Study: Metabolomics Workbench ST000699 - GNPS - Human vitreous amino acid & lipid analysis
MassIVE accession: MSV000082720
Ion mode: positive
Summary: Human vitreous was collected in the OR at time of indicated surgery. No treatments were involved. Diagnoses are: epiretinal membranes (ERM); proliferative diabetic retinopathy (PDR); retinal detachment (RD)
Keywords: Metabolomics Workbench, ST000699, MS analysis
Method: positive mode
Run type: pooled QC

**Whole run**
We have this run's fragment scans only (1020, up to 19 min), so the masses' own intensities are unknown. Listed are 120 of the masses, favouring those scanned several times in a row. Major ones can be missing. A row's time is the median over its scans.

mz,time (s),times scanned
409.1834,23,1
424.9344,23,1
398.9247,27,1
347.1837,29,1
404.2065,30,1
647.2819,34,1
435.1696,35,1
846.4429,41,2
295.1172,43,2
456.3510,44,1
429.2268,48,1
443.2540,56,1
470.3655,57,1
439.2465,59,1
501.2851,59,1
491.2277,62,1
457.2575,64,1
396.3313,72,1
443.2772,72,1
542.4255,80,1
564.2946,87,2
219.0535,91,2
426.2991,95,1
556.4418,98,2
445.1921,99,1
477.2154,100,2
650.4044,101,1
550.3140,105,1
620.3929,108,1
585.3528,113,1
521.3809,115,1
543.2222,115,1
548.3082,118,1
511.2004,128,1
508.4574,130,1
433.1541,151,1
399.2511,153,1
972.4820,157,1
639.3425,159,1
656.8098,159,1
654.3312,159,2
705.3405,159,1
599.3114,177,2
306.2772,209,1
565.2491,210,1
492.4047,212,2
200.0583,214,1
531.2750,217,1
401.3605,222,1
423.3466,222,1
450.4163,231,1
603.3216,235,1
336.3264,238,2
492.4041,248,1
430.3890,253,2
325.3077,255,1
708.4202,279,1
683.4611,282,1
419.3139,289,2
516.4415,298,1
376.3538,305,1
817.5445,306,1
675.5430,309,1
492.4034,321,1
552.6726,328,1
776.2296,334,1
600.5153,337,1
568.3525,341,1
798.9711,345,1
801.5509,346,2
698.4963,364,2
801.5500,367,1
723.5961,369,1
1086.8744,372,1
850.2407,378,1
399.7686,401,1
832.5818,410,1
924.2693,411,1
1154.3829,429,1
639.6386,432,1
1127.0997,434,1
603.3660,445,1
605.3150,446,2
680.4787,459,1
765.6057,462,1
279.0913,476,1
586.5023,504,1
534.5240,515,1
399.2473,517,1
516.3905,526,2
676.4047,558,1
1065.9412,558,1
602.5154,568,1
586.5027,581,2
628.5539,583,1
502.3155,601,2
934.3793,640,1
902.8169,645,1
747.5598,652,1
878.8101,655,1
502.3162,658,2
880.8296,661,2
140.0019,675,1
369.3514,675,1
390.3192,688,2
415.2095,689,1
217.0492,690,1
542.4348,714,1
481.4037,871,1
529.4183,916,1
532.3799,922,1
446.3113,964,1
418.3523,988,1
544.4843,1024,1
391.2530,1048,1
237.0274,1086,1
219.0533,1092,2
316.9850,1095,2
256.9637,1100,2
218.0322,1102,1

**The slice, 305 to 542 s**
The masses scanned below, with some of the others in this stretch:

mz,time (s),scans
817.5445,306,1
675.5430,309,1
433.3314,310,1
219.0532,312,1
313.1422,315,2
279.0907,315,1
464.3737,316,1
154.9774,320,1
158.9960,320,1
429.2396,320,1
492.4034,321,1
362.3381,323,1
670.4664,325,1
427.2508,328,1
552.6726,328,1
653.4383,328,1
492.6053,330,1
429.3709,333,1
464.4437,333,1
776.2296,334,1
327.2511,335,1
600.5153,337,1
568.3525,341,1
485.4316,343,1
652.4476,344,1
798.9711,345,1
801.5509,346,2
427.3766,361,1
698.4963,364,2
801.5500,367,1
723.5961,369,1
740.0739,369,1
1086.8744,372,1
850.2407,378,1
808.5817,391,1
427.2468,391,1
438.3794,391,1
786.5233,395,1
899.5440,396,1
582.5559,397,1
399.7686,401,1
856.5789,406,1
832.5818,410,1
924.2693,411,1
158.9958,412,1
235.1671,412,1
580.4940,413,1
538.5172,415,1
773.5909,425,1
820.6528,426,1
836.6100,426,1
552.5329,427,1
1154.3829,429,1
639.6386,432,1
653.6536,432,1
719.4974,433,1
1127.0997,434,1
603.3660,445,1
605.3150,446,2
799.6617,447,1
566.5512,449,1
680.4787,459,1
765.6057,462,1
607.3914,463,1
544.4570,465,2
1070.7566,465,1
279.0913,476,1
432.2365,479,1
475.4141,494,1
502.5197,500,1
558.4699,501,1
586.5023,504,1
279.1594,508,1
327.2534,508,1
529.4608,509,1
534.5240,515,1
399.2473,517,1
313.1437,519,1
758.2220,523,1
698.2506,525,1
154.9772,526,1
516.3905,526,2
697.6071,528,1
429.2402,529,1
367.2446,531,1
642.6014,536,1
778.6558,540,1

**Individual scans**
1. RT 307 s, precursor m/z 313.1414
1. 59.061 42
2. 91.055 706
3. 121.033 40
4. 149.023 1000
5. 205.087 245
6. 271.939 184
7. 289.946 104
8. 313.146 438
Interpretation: Likely Benzyl butyl phthalate, CCCCOC(=O)c1ccccc1C(=O)OCc1ccccc1 or a close isomer (C19H20O4, [M+H]+). Confidence 0.80. Likely class: Benzene and substituted derivatives.
Structure candidates for C19H20O4 [M+H]+, most likely first: 44% Benzyl butyl phthalate, CCCCOC(=O)c1ccccc1C(=O)OCc1ccccc1; 56% none of these
Peak formulas, by exact mass: 91.055: C7H7+; 149.023: C8H5O3+; 205.087: C12H13O3+; 313.146: C19H21O4+ precursor

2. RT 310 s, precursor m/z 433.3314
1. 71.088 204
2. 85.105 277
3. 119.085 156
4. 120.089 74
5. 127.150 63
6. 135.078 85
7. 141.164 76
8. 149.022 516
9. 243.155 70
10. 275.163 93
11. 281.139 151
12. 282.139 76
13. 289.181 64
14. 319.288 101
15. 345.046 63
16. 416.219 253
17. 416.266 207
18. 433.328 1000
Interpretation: Fragments with one fitting formula: 141.164 C10H21+.

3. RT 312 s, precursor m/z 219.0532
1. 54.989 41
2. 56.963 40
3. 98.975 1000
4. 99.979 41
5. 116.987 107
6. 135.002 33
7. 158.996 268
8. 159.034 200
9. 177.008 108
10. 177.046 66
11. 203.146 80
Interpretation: Reads as metal adduct ion. Confidence 0.60.

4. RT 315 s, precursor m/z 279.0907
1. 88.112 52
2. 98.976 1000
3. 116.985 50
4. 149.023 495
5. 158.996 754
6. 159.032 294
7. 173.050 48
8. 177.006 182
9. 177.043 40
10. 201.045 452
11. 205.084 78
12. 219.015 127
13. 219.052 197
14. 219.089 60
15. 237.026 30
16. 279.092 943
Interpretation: Reads as metal adduct ion. Confidence 0.56.

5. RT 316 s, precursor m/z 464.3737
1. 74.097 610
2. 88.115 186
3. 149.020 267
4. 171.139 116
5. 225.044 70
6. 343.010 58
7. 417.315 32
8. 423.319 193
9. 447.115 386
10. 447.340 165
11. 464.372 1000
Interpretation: Ion formula probably C28H50NO4+.

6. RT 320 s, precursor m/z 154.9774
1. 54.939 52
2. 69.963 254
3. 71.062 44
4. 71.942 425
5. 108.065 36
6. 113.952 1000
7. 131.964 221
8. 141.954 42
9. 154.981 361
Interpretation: Reads as inorganic or metal-containing ion. Confidence 0.80.

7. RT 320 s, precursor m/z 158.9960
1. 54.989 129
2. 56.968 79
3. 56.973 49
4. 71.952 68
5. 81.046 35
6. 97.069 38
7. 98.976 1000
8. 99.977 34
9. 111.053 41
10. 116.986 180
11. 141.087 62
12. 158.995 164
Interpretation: Reads as inorganic or metal-containing ion. Confidence 0.80.

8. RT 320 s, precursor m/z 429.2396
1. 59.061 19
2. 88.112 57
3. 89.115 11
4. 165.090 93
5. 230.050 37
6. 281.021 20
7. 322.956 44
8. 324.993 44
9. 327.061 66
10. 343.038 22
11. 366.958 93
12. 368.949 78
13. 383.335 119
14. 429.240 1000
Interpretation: Fragments with one fitting formula: 88.112 C5H14N+, 59.061 C2H7N2+.

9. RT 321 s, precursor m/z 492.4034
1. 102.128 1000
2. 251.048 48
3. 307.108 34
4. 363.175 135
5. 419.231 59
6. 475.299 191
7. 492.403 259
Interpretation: Ranked ion formulas (unconfirmed): C30H54NO4+ 0.26. Fragments with one fitting formula: 102.128 C6H16N+.

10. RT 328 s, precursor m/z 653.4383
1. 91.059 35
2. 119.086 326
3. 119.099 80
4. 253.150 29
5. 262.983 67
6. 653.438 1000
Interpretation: Ion formula probably C40H61O7+. Another ion of the same compound would help confirm this. Confidence 0.60.
Peak formulas, by exact mass: 119.086: C9H11+; 653.438: C40H61O7+ precursor

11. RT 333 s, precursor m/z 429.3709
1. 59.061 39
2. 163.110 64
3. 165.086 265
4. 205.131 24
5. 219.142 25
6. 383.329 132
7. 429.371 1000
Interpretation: Ion formula probably C29H49O2+. The call may need more than this one scan.

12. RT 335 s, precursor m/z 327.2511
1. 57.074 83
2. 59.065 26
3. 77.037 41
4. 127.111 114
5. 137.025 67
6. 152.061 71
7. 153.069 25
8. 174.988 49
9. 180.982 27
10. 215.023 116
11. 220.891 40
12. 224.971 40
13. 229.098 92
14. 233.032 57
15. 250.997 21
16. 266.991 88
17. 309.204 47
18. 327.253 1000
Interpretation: Ion formula probably C19H35O4+. A better scan would help confirm this.

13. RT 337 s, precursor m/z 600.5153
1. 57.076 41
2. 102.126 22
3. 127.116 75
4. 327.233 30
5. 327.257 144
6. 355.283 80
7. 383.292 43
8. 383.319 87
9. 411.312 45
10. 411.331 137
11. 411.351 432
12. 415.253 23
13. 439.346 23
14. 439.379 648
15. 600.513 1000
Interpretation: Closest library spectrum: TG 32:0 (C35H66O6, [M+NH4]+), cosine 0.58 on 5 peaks; too weak to name it.

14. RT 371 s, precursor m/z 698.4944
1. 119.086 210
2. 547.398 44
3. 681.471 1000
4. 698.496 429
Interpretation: Ion formula probably C42H68NO7+. Confidence 0.58.
Structure candidates for C42H64O7 [M+NH4]+, most likely first: 14% CCCCCCCCCCCCCCCCCC(=O)OCC(O)C1OC(c2ccc(C)c(C)c2)OC2COC(c3ccc(C)c(C)c3)OC21; 86% none of these
Peak formulas, by exact mass: 119.086: C9H11+; 547.398: C33H55O6+; 681.471: C42H65O7+ (loss of NH3); 698.496: C42H68NO7+ precursor

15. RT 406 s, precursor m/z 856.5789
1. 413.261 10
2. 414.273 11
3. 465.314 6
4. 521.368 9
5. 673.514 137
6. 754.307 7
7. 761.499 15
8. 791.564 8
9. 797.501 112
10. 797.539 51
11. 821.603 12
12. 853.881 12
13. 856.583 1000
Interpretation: A weak lead: PC 40:6, C48H84NO8P, [M+Na]+. A better scan would help confirm this. Confidence 0.70.
Peak formulas, by exact mass: 414.273: C20H42NNaO4P+; 791.564: C46H80O8P+ (loss of C2H4NNa); 797.539: C45H77NNaO7P+•; 856.583: C48H84NNaO8P+ precursor

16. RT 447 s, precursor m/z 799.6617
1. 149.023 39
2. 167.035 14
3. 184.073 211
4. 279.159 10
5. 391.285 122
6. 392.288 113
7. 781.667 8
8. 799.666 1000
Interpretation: Probably SM 41:2;O2, C46H91N2O6P, as [M+H]+. Confidence 0.89.
Peak formulas, by exact mass: 149.023: C8H5O3+; 184.073: C5H15NO4P+; 799.666: C46H92N2O6P+ precursor

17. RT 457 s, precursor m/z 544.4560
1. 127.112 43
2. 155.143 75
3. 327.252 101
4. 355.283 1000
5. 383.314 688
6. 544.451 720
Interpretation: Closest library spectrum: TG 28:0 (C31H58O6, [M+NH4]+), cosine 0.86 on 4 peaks; too weak to name it. Ranked ion formulas (unconfirmed): C31H62NO6+ 0.87. Under C31H62NO6+: fragments: 383.314 C23H43O4+, 355.283 C21H39O4+, 327.252 C19H35O4+, 155.143 C10H19O+, 127.112 C8H15O+.

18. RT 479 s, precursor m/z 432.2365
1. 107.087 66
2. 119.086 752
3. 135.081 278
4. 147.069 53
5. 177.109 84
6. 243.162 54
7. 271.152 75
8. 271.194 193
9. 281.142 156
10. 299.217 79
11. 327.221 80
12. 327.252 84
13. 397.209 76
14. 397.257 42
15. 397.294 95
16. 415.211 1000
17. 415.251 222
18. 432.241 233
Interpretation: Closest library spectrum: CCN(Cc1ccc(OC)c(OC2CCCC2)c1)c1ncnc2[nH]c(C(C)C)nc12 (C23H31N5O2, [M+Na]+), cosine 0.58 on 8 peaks; too weak to name it. Ranked ion formulas (unconfirmed): C25H32F2NO3+ 0.15. Mass differences fit NH3 to 415.211. Fragments with one fitting formula: 119.086 C9H11+.

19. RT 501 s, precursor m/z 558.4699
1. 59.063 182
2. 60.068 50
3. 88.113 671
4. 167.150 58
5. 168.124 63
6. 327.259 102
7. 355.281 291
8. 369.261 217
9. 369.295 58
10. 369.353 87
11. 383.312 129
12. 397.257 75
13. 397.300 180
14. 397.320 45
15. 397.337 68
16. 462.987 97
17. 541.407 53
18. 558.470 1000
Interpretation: Fragments with one fitting formula: 168.124 C7H14N5+, 88.113 C5H14N+.

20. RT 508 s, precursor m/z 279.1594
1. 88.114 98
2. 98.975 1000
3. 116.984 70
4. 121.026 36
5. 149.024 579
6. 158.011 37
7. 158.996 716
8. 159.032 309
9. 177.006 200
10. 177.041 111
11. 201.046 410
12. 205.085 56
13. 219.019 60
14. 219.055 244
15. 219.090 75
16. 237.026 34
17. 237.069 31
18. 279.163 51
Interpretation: Reads as calcium adduct ion (CaC10H27N2O4+). Confidence 0.73.

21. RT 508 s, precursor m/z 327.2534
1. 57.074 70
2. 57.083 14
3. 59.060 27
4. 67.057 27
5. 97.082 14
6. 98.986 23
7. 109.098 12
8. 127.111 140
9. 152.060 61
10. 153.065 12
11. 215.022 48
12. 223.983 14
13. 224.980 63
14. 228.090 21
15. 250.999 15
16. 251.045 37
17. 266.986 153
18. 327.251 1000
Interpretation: Ion formula probably C19H35O4+. The call may need more than this one scan.

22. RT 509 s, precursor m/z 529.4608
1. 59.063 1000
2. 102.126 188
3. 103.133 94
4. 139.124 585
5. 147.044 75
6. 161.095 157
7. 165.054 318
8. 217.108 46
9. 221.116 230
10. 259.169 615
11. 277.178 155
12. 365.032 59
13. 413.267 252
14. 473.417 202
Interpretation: Ion formula C35H61O3+; adduct and structure open. A better scan would help confirm this.

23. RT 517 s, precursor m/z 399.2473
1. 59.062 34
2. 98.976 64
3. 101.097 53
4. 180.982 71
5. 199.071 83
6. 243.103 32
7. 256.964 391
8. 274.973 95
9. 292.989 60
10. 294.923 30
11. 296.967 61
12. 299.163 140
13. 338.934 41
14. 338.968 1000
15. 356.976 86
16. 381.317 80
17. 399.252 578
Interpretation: Ion formula probably C18H40O7P+. Some main peaks are unassigned, so the spectrum may be mixed.

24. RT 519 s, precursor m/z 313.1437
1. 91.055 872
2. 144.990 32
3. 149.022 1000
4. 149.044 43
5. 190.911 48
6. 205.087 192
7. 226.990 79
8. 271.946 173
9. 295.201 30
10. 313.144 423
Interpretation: Ion formula probably C19H21O4+. The call may need more than this one scan.

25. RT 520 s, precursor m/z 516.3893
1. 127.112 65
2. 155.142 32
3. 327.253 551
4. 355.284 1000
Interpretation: Ranked ion formulas (unconfirmed): C28H54NO7+ 0.66. Under C28H54NO7+: assigned ions: 355.284 C21H39O4+, 327.253 C19H35O4+, 127.112 C8H15O+.

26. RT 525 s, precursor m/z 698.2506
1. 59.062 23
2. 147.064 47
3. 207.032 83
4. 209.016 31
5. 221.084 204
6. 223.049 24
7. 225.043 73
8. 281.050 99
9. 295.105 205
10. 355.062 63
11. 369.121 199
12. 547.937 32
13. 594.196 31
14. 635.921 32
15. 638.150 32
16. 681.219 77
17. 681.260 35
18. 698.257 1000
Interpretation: Reads as siloxane background ion. Confidence 0.95.

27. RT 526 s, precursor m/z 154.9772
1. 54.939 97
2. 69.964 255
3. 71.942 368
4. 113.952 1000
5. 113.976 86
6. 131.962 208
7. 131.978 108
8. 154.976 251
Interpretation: Reads as inorganic or metal-containing ion. Confidence 0.80.

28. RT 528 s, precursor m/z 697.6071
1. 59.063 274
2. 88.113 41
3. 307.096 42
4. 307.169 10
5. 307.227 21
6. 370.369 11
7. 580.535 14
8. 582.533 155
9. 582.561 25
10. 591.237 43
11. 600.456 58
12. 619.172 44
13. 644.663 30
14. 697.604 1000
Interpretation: Ion formula C41H81N2O6+; adduct and structure open. Another ion of the same compound would help confirm this.

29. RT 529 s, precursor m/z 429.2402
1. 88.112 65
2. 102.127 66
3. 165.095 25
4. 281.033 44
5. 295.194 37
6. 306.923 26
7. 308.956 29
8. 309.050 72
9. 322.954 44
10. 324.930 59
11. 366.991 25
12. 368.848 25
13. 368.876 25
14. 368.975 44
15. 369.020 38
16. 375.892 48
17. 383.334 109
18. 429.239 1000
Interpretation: Fragments with one fitting formula: 102.127 C6H16N+, 88.112 C5H14N+.

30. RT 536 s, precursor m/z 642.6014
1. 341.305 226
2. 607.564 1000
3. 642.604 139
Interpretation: Ion formula probably C39H80NO5+.
Peak formulas, by exact mass: 341.305: C21H41O3+; 607.564: C39H75O4+ (loss of H2O + NH3); 642.604: C39H80NO5+ precursor

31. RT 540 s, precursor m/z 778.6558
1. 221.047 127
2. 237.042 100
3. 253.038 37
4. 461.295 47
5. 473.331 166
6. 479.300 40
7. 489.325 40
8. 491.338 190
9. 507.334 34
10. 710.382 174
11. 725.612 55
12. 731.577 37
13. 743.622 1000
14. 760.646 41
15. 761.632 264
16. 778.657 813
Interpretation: Mass differences fit NH3 to 761.632, H2O + NH3 to 743.622.

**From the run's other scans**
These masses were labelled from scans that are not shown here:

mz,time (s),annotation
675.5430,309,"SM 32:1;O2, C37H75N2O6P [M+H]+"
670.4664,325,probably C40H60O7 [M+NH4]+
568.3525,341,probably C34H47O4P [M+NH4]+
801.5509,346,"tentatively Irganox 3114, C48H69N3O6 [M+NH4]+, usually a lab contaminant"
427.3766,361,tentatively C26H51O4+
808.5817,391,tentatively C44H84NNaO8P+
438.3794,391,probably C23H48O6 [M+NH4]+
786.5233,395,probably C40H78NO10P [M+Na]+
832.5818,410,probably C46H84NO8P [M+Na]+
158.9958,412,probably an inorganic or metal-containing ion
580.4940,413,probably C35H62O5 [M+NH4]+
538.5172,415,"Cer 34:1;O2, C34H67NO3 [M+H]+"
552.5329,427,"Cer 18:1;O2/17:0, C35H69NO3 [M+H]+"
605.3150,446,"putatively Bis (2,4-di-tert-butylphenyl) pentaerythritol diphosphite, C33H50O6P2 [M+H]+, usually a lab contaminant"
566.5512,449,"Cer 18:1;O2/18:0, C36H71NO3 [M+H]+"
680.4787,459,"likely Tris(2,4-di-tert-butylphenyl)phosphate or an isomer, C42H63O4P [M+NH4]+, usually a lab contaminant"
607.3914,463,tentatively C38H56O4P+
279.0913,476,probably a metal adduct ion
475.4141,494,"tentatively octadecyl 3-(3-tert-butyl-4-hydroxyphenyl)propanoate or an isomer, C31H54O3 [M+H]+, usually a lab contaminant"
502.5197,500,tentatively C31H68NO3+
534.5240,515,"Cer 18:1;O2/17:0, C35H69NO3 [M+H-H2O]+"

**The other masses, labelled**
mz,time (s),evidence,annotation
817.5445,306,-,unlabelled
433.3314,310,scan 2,unlabelled
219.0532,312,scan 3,probably a metal adduct ion
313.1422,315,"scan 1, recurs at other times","likely Benzyl butyl phthalate or an isomer, C19H20O4 [M+H]+, usually a lab contaminant (perhaps background, or a peak's tail)"
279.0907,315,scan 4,probably a metal adduct ion
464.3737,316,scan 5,tentatively C28H50NO4+
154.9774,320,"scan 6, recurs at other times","probably an inorganic or metal-containing ion (perhaps background, or a peak's tail)"
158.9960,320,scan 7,probably an inorganic or metal-containing ion
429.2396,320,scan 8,unlabelled
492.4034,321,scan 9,unlabelled
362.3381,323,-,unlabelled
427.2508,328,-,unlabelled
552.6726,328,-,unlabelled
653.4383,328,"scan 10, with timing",probably [M+H]+ of the molecule that gives 670.4664 (C40H60O7)
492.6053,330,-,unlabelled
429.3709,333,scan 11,tentatively C29H49O2+
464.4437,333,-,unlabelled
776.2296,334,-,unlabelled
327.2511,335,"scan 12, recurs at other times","tentatively C19H35O4+ (perhaps background, or a peak's tail)"
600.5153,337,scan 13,unlabelled
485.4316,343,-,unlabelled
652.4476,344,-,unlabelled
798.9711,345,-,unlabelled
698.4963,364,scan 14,tentatively C42H68NO7+
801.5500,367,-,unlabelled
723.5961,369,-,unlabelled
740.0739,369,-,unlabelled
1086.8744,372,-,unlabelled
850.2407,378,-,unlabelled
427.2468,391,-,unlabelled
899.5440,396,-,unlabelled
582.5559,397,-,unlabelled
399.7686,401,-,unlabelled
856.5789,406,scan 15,"tentatively PC 40:6, C48H84NO8P [M+Na]+"
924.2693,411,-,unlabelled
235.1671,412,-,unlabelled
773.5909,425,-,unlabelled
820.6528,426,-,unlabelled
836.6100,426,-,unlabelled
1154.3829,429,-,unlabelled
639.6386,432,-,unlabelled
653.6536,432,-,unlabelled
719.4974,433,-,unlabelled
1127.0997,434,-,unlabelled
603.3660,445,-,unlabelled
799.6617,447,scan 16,"likely SM 41:2;O2, C46H91N2O6P [M+H]+"
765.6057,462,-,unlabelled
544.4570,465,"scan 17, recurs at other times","unlabelled (perhaps background, or a peak's tail)"
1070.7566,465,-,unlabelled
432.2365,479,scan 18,unlabelled
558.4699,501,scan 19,unlabelled
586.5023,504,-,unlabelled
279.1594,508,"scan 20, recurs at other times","probably a calcium adduct ion (perhaps background, or a peak's tail)"
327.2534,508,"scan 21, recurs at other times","tentatively C19H35O4+ (perhaps background, or a peak's tail)"
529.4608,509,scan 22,probably C35H61O3+
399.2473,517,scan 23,tentatively C18H40O7P+ (the spectrum may be mixed)
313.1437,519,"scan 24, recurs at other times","tentatively C19H21O4+ (perhaps background, or a peak's tail)"
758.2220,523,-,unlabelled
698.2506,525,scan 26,probably a siloxane background ion
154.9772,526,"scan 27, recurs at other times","probably an inorganic or metal-containing ion (perhaps background, or a peak's tail)"
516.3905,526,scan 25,unlabelled
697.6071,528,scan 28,probably C41H81N2O6+
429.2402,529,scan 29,unlabelled
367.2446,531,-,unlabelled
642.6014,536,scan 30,tentatively C39H80NO5+
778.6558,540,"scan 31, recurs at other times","unlabelled (perhaps background, or a peak's tail)"

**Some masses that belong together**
- At 325 s, 2 masses probably come from one molecule, C40H60O7: 670.4664 [M+NH4]+ and 653.4383 [M+H]+.